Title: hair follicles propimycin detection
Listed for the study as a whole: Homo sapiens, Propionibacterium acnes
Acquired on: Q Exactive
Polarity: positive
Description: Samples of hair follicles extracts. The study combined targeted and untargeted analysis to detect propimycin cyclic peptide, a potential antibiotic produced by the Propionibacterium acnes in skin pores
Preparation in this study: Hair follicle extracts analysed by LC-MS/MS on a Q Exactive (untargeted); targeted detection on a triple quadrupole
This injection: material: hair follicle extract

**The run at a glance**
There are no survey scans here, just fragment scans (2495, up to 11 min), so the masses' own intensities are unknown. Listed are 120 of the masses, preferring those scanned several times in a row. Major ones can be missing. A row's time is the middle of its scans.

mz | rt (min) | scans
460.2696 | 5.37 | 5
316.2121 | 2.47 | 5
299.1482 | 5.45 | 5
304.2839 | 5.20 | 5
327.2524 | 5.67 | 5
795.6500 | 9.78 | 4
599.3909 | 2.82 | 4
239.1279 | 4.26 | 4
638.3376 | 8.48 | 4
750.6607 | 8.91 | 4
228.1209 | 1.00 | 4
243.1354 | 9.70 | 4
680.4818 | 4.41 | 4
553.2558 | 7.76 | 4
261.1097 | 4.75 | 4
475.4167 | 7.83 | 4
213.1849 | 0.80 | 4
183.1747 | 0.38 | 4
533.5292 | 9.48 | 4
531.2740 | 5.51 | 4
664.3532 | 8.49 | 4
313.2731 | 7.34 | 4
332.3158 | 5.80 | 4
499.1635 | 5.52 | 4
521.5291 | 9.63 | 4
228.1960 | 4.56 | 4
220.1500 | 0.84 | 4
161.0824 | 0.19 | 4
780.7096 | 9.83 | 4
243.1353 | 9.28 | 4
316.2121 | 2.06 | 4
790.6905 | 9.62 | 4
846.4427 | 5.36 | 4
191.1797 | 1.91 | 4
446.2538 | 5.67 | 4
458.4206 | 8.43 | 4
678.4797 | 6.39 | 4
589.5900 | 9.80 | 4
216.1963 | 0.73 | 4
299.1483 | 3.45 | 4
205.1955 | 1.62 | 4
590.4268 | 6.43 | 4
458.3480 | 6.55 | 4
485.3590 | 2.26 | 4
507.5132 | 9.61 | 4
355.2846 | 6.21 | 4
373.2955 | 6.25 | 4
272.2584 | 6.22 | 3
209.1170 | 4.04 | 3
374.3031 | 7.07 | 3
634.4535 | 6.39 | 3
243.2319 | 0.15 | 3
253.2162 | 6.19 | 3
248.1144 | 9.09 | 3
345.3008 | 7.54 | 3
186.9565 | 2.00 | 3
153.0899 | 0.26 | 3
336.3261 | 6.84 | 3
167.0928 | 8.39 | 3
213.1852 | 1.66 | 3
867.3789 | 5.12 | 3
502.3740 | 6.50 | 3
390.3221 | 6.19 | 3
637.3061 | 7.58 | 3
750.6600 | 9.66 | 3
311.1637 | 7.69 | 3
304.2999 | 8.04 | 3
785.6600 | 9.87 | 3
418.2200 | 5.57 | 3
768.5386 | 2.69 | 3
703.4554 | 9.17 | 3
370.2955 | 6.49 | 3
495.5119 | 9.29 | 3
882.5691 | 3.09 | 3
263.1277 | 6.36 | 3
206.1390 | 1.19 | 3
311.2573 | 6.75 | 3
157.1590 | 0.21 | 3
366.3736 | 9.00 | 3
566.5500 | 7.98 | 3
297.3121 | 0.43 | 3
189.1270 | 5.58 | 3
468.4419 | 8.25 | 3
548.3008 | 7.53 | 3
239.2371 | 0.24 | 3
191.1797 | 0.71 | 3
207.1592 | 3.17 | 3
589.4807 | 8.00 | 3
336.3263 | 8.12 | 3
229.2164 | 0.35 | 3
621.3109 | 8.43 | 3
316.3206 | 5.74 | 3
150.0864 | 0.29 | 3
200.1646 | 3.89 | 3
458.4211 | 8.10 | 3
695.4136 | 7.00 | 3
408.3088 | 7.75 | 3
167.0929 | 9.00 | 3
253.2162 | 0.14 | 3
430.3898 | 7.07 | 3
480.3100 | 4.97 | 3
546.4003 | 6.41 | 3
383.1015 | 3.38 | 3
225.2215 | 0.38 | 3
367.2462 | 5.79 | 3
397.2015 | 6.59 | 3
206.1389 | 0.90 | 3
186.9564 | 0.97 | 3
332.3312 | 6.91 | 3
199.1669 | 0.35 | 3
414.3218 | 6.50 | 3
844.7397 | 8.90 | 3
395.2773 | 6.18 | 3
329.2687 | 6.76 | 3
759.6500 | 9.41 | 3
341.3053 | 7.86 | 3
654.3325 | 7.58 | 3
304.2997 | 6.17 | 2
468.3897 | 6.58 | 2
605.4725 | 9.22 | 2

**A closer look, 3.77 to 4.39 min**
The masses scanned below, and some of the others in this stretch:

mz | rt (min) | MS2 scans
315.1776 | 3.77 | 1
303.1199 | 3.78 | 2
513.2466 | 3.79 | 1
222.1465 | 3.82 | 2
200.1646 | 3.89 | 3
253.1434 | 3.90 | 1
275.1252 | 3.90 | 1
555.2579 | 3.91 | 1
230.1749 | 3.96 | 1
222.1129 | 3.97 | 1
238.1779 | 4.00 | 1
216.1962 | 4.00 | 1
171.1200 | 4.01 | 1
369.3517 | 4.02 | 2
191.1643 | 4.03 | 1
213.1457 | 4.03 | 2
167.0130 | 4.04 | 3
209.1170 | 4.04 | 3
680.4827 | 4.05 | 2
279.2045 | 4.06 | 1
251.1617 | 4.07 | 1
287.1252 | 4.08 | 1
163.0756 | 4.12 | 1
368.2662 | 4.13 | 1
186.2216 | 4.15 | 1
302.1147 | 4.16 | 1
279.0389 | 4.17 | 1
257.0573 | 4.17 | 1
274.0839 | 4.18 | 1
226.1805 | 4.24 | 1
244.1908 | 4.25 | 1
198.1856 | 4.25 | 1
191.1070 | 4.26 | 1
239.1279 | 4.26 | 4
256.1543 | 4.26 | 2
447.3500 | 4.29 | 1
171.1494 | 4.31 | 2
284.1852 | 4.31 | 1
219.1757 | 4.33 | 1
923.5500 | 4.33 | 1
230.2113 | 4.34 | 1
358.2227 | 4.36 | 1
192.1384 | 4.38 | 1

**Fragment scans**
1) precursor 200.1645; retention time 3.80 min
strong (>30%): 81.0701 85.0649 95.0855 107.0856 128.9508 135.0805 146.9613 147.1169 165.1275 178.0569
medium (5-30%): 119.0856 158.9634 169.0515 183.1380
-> The ion is C11H22NO2+. Confidence 0.96.
Fragment ions: 81.0701 C6H9+ (C5H13NO2 lost); 85.0649 C5H9O+ (C6H13NO lost); 95.0855 C7H11+ (C4H11NO2 lost); 107.0856 C8H11+; 119.0856 C9H11+; 147.1169 C11H15+ (2 H2O + NH3 lost); 165.1275 C11H17O+ (H2O + NH3 lost); 183.1380 C11H19O2+ (NH3 lost)

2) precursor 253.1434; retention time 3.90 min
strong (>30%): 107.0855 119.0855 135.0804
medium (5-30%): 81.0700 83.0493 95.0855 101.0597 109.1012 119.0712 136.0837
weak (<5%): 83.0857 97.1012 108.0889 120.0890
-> Likely formula C14H20O4 ([M+H]+, ion C14H21O4+). Confidence 0.91. Likely class: Benzene and substituted derivatives.
Possible structures for C14H20O4 [M+H]+ (probability): Cc1ccc(C2OCC(CO)(CO)CO2)cc1C (0.26); something else (0.74)
Fragment ions: 81.0700 C6H9+ (C8H12O4 lost); 83.0493 C5H7O+ (C9H14O3 lost); 83.0857 C6H11+ (C8H10O4 lost); 95.0855 C7H11+ (C7H10O4 lost); 97.1012 C7H13+ (C7H8O4 lost); 101.0597 C5H9O2+ (C9H12O2 lost); 107.0855 C8H11+ (C6H10O4 lost); 109.1012 C8H13+ (C6H8O4 lost); 119.0712 C5H11O3+ (C9H10O lost); 119.0855 C9H11+ (C5H10O4 lost); 135.0804 C9H11O+ (C5H10O3 lost)

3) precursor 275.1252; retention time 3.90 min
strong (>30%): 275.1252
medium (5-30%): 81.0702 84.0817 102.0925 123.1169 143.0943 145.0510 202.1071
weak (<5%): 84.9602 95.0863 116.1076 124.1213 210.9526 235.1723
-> Comes out with scan 2, and together they fit one molecule, C14H20O4, as [M+H]+ there and [M+Na]+ here. From this scan alone: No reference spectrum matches. No formula scored well. By mass alone: 116.1076 C6H14NO+, 95.0863 C7H11+, 84.0817 C5H10N+, 81.0702 C6H9+.

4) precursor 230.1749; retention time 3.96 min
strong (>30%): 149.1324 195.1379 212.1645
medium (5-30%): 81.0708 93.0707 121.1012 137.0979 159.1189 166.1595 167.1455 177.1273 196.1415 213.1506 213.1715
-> The ion is C12H24NO3+. Confidence 1.00.
Fragment ions: 81.0708 C6H9+ (C6H15NO3 lost); 93.0707 C7H9+; 149.1324 C11H17+; 166.1595 C11H20N+ (CH2O2 + H2O lost); 177.1273 C12H17O+ (2 H2O + NH3 lost); 195.1379 C12H19O2+ (H2O + NH3 lost); 212.1645 C12H22NO2+ (H2O lost)

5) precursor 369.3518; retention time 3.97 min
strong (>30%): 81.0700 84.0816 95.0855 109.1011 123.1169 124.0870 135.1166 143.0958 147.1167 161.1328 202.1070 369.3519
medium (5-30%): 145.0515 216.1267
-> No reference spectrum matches. No formula scored well. By mass alone: 161.1328 C12H17+, 147.1167 C11H15+, 124.0870 C6H10N3+, 109.1011 C8H13+, 95.0855 C7H11+, 84.0816 C5H10N+, 81.0700 C6H9+.

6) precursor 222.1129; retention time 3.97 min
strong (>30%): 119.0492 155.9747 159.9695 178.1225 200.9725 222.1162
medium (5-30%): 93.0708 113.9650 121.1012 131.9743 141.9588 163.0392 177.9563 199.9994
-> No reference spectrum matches. No formula scored well. Neutral losses: CO2 to 178.1225, C3H9N to 163.0392, C5H7NO3 to 93.0708. By mass alone: 93.0708 C7H9+.

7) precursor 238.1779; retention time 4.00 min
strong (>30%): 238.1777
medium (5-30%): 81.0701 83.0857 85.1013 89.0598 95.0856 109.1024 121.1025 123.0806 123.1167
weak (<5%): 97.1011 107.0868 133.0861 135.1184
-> Likely formula C12H25NO2 ([M+Na]+, ion C12H25NNaO2+). This ion alone may not settle the call. Confidence 0.83.
Fragment ions: 81.0701 C6H9+; 83.0857 C6H11+ (C6H14NNaO2 lost); 85.1013 C6H13+ (C6H12NNaO2 lost); 95.0856 C7H11+; 97.1011 C7H13+ (C5H12NNaO2 lost); 123.0806 C8H11O+; 238.1777 C12H25NNaO2+ precursor

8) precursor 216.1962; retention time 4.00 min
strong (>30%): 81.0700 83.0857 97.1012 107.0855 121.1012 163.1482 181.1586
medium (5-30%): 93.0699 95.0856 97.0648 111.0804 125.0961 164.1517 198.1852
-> Appears at about the same time as scan 7, and together they fit one molecule, C12H25NO2, as [M+Na]+ there and [M+H]+ here. So this ion is probably C12H26NO2+.
Fragment ions: 81.0700 C6H9+; 83.0857 C6H11+ (C6H15NO2 lost); 93.0699 C7H9+; 95.0856 C7H11+; 97.0648 C6H9O+; 97.1012 C7H13+ (C5H13NO2 lost); 107.0855 C8H11+; 111.0804 C7H11O+; 163.1482 C12H19+ (2 H2O + NH3 lost); 181.1586 C12H21O+ (H2O + NH3 lost); 198.1852 C12H24NO+ (H2O lost)

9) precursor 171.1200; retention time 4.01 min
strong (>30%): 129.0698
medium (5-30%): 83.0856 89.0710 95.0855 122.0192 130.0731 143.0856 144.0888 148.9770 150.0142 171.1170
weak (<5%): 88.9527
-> Ion formula probably C10H19S+. This spectrum alone may not be enough to confirm it. Much of the strong signal is not assigned to this ion.

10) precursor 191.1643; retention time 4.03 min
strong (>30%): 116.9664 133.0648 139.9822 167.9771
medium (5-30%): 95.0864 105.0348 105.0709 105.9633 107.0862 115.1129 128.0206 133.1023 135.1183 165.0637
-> Ion formula probably C10H23O3+. This spectrum alone may not be enough to confirm it. Much of the strong signal is not assigned to this ion.

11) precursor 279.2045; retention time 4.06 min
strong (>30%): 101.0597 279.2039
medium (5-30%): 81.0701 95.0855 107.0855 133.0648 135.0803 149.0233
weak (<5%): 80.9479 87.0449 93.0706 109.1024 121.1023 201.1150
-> Likely formula C14H28N2O2 ([M+Na]+, ion C14H28N2NaO2+). Confidence 0.74. Likely class: Fatty Acyls. This ion alone may not settle the call.
Fragment ions: 81.0701 C6H9+ (C8H19N2NaO2 lost); 87.0449 C4H7O2+ (C10H21N2Na lost); 93.0706 C7H9+; 95.0855 C7H11+ (C7H17N2NaO2 lost); 101.0597 C5H9O2+ (C9H19N2Na lost); 107.0855 C8H11+; 133.0648 C9H9O+; 135.0803 C9H11O+; 279.2039 C14H28N2NaO2+ precursor

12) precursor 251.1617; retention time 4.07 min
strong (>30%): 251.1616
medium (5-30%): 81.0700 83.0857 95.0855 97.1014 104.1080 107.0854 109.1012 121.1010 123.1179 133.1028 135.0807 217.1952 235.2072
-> Ion formula probably C10H23N2O5+. This spectrum alone may not be enough to confirm it. Confidence 0.67.
Fragment ions: 81.0700 C6H9+; 83.0857 C6H11+ (C4H12N2O5 lost); 95.0855 C7H11+; 97.1014 C7H13+ (C3H10N2O5 lost); 104.1080 C5H14NO+ (C5H9NO4 lost); 107.0854 C8H11+; 109.1012 C8H13+; 135.0807 C9H11O+; 251.1616 C10H23N2O5+ precursor

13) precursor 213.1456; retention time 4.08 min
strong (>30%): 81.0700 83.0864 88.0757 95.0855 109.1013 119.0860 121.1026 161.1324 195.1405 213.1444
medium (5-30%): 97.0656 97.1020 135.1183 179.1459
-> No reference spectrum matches. No formula scored well.

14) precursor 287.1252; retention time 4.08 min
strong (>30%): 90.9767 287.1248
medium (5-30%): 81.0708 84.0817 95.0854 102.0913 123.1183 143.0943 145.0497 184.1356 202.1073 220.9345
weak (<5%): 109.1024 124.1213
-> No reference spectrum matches. No formula scored well. By mass alone: 95.0854 C7H11+, 81.0708 C6H9+.

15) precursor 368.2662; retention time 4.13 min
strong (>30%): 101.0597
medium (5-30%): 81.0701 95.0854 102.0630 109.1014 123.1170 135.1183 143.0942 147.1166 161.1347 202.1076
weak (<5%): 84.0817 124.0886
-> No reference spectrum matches. No formula scored well. By mass alone: 147.1166 C11H15+, 109.1014 C8H13+, 95.0854 C7H11+, 81.0701 C6H9+.

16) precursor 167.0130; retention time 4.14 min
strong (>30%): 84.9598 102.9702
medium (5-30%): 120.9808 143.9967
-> Reads as inorganic or metal-containing ion. Confidence 0.80.

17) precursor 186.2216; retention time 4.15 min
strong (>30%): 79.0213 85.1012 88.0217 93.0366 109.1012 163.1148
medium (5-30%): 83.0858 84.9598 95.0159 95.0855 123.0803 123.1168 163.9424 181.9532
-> Ion formula probably C12H28N+. Much of the strong signal is not assigned to this ion.

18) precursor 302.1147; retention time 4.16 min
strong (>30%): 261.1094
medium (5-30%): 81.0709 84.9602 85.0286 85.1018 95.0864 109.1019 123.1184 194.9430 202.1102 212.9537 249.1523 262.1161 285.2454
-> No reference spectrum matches. No formula scored well. By mass alone: 109.1019 C8H13+, 95.0864 C7H11+, 85.1018 C6H13+, 85.0286 C4H5O2+.

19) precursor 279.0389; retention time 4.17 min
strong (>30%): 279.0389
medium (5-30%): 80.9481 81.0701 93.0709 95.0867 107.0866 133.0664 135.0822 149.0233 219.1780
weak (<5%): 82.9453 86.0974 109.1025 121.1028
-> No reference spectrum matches. No formula scored well.

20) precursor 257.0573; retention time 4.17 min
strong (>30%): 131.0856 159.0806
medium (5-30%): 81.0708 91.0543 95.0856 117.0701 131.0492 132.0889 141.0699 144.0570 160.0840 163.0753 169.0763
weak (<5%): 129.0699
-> Ion formula probably C11H14O5P+. Confidence 0.61.
Fragment ions: 81.0708 C6H9+ (C5H5O5P lost); 91.0543 C7H7+ (C4H7O5P lost); 95.0856 C7H11+ (C4H3O5P lost); 117.0701 C9H9+ (C2H5O5P lost); 129.0699 C10H9+ (CH5O5P lost); 131.0492 C9H7O+ (C2H7O4P lost); 131.0856 C10H11+ (CH3O5P lost); 141.0699 C11H9+; 144.0570 C10H8O+•; 159.0806 C11H11O+ (H3PO4 lost); 163.0753 C10H11O2+ (CH3O3P lost)

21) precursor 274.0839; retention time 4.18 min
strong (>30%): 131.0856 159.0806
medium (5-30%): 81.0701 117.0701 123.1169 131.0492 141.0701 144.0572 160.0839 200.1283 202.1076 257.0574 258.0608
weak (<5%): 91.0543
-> Ion formula probably C11H17NO5P+. Confidence 0.63.
Fragment ions: 81.0701 C6H9+ (C5H8NO5P lost); 91.0543 C7H7+ (C4H10NO5P lost); 117.0701 C9H9+ (C2H8NO5P lost); 131.0492 C9H7O+; 131.0856 C10H11+ (CH6NO5P lost); 141.0701 C11H9+; 257.0574 C11H14O5P+ (NH3 lost)

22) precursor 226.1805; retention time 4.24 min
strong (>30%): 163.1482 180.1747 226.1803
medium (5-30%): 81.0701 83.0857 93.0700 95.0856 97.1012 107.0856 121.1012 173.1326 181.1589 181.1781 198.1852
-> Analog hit: Brassylic acid | O=C(O)CCCCCCCCCCCC(=O)O | [M+H-H2O]+ | delta -0.9840 | +HN -O. Ion formula C13H24NO2+. Most simply O replaced by NH (such as acid to amide), position undetermined. Treat the relationship as a lead only.
Fragment ions: 81.0701 C6H9+ (C7H15NO2 lost); 83.0857 C6H11+ (C7H13NO2 lost); 93.0700 C7H9+ (C6H15NO2 lost); 95.0856 C7H11+ (C6H13NO2 lost); 97.1012 C7H13+ (C6H11NO2 lost); 107.0856 C8H11+ (C5H13NO2 lost); 163.1482 C12H19+ (CH5NO2 lost); 173.1326 C13H17+ (2 H2O + NH3 lost); 180.1747 C12H22N+ (CH2O2 lost); 181.1589 C12H21O+ (CH3NO lost); 226.1803 C13H24NO2+ precursor

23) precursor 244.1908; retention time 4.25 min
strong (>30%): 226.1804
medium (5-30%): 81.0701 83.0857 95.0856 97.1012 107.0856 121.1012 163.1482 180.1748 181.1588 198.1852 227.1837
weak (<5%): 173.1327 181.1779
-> Likely formula C13H25NO3 ([M+H]+, ion C13H26NO3+). Confidence 0.97. Likely class: Fatty Acyls.
Possible structures for C13H25NO3 [M+H]+ (probability): 13-amino-13-oxotridecanoic acid, NC(=O)CCCCCCCCCCCC(=O)O (in silico) (0.21); something else (0.79)
Fragment ions: 81.0701 C6H9+ (C7H17NO3 lost); 83.0857 C6H11+ (C7H15NO3 lost); 95.0856 C7H11+ (C6H15NO3 lost); 97.1012 C7H13+ (C6H13NO3 lost); 107.0856 C8H11+; 163.1482 C12H19+; 173.1327 C13H17+; 180.1748 C12H22N+ (CH2O2 + H2O lost); 181.1588 C12H21O+ (CH5NO2 lost); 198.1852 C12H24NO+ (CH2O2 lost); 226.1804 C13H24NO2+ (H2O lost)

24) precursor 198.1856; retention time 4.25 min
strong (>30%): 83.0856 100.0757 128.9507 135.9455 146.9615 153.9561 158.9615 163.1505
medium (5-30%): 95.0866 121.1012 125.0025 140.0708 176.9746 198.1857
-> The ion is C12H24NO+. This ion alone may not settle the call. Much of the strong signal is not assigned to this ion.

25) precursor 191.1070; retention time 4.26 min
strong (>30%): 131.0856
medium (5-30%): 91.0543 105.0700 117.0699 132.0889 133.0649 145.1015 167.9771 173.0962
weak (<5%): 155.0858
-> The ion is C12H15O2+. Confidence 1.00.
Fragment ions: 91.0543 C7H7+ (C5H8O2 lost); 105.0700 C8H9+ (C4H6O2 lost); 117.0699 C9H9+ (C3H6O2 lost); 131.0856 C10H11+ (C2H4O2 lost); 133.0649 C9H9O+ (C3H6O lost); 145.1015 C11H13+ (CH2O2 lost); 155.0858 C12H11+ (2 H2O lost); 173.0962 C12H13O+ (H2O lost)

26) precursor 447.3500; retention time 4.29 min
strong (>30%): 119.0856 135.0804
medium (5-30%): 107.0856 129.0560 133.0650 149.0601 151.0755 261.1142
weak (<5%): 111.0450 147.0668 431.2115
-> Ion formula probably C28H47O4+. Confidence 0.88.
Fragment ions: 107.0856 C8H11+; 111.0450 C6H7O2+; 119.0856 C9H11+; 133.0650 C9H9O+; 135.0804 C9H11O+; 149.0601 C9H9O2+; 151.0755 C9H11O2+

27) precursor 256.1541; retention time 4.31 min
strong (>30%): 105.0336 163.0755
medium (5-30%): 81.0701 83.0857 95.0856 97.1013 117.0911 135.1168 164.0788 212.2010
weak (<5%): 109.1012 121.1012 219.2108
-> Likely formula C13H18O4 ([M+NH4]+, ion C13H22NO4+). Confidence 0.96. Likely class: Benzene and substituted derivatives.
Fragment ions: 81.0701 C6H9+ (C7H13NO4 lost); 83.0857 C6H11+ (C7H11NO4 lost); 95.0856 C7H11+ (C6H11NO4 lost); 97.1013 C7H13+ (C6H9NO4 lost); 105.0336 C7H5O+; 109.1012 C8H13+ (C5H9NO4 lost); 117.0911 C6H13O2+ (C7H9NO2 lost); 163.0755 C10H11O2+

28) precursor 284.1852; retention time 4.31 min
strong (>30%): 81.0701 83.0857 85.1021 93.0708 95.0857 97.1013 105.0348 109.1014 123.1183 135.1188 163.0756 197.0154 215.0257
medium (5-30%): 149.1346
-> Ion formula probably C15H26NO4+.

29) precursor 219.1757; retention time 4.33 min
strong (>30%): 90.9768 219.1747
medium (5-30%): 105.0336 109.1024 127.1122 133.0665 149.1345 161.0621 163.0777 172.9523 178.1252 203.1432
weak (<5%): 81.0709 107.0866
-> The ion is C15H23O+.

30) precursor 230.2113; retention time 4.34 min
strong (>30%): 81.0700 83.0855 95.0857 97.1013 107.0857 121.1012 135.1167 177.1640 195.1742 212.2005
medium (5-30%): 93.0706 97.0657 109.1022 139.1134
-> Likely formula C13H27NO2 ([M+H]+, ion C13H28NO2+). Confidence 0.77. Likely class: Fatty Acyls.
Possible structures for C13H27NO2 [M+H]+ (probability): NC(=O)CCCCCCCCCCCCO (in silico) (0.07); 13-amino-tridecanoic acid, NCCCCCCCCCCCCC(=O)O (0.05); 12-aminotridecanoic acid, CC(N)CCCCCCCCCCC(=O)O (0.05); something else (0.83)
Fragment ions: 81.0700 C6H9+; 83.0855 C6H11+ (C7H17NO2 lost); 93.0706 C7H9+; 95.0857 C7H11+; 97.0657 C6H9O+; 97.1013 C7H13+ (C6H15NO2 lost); 107.0857 C8H11+; 109.1022 C8H13+; 177.1640 C13H21+ (2 H2O + NH3 lost); 195.1742 C13H23O+ (H2O + NH3 lost); 212.2005 C13H26NO+ (H2O lost)

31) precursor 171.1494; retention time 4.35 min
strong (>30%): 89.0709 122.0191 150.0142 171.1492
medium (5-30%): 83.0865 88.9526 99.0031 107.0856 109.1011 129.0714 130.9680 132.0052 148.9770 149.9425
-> Ion formula probably C9H19N2O+. This spectrum alone may not be enough to confirm it.

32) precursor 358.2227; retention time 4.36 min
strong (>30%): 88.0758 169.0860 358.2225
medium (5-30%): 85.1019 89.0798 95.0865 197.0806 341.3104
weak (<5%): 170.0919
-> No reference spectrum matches. Candidate ion formulas, none certain: C18H32NO6+ 0.77. If C18H32NO6+: peaks explained: 197.0806 C10H13O4+, 169.0860 C9H13O3+, 95.0865 C7H11+, 88.0758 C4H10NO+, 85.1019 C6H13+.

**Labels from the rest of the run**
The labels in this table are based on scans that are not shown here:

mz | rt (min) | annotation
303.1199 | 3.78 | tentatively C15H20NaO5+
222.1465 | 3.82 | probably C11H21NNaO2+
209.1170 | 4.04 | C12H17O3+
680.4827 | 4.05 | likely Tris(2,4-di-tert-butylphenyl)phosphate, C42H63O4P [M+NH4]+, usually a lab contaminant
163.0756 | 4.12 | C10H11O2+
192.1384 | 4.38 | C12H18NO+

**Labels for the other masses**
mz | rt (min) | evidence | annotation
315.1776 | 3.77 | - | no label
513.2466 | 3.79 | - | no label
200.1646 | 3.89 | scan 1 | C11H22NO2+
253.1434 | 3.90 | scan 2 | probably C14H20O4 [M+H]+
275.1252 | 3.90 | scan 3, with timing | probably [M+Na]+ of the molecule that gives 253.1434 (C14H20O4)
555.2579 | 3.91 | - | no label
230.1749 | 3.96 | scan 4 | C12H24NO3+
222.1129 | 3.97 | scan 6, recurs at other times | no label (perhaps background, or a peak's tail)
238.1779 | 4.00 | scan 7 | probably C12H25NO2 [M+Na]+
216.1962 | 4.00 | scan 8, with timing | probably [M+H]+ of the molecule that gives 238.1779 (C12H25NO2)
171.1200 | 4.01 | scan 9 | tentatively C10H19S+ (the spectrum may be mixed)
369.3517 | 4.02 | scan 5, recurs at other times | no label (perhaps background, or a peak's tail)
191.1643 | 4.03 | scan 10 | tentatively C10H23O3+ (the spectrum may be mixed)
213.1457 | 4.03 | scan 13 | no label
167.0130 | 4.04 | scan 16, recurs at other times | probably an inorganic or metal-containing ion (perhaps background, or a peak's tail)
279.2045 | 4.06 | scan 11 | probably C14H28N2O2 [M+Na]+
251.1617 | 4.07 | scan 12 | tentatively C10H23N2O5+
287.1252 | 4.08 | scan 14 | no label
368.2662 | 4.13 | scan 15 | no label
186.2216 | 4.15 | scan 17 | tentatively C12H28N+ (the spectrum may be mixed)
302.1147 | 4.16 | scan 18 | no label
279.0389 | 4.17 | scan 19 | no label
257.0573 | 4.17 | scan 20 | tentatively C11H14O5P+
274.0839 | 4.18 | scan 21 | tentatively C11H17NO5P+
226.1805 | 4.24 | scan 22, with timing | probably [M+H-H2O]+ of the molecule that gives 244.1908 (C13H25NO3)
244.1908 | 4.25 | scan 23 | probably C13H25NO3 [M+H]+
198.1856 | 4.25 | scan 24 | probably C12H24NO+ (the spectrum may be mixed)
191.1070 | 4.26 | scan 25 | C12H15O2+
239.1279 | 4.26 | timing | probably [M+H]+ of the molecule that gives 256.1543 (C13H18O4)
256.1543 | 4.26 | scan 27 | probably C13H18O4 [M+NH4]+
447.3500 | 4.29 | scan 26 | tentatively C28H47O4+
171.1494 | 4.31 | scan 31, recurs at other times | tentatively C9H19N2O+ (perhaps background, or a peak's tail)
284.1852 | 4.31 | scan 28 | tentatively C15H26NO4+
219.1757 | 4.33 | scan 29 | probably C15H23O+
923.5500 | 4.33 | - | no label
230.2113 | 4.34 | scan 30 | probably C13H27NO2 [M+H]+
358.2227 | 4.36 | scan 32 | no label

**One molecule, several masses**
- At 3.90 min, 2 masses probably come from one molecule, C14H20O4: 253.1434 [M+H]+ and 275.1252 [M+Na]+.
- At 4.00 min, 2 masses probably come from one molecule, C12H25NO2: 238.1779 [M+Na]+ and 216.1962 [M+H]+.
- At 4.25 min, 2 masses probably come from one molecule, C13H25NO3: 244.1908 [M+H]+ and 226.1805 [M+H-H2O]+.
- At 4.26 min, 2 masses probably come from one molecule, C13H18O4: 256.1543 [M+NH4]+ and 239.1279 [M+H]+.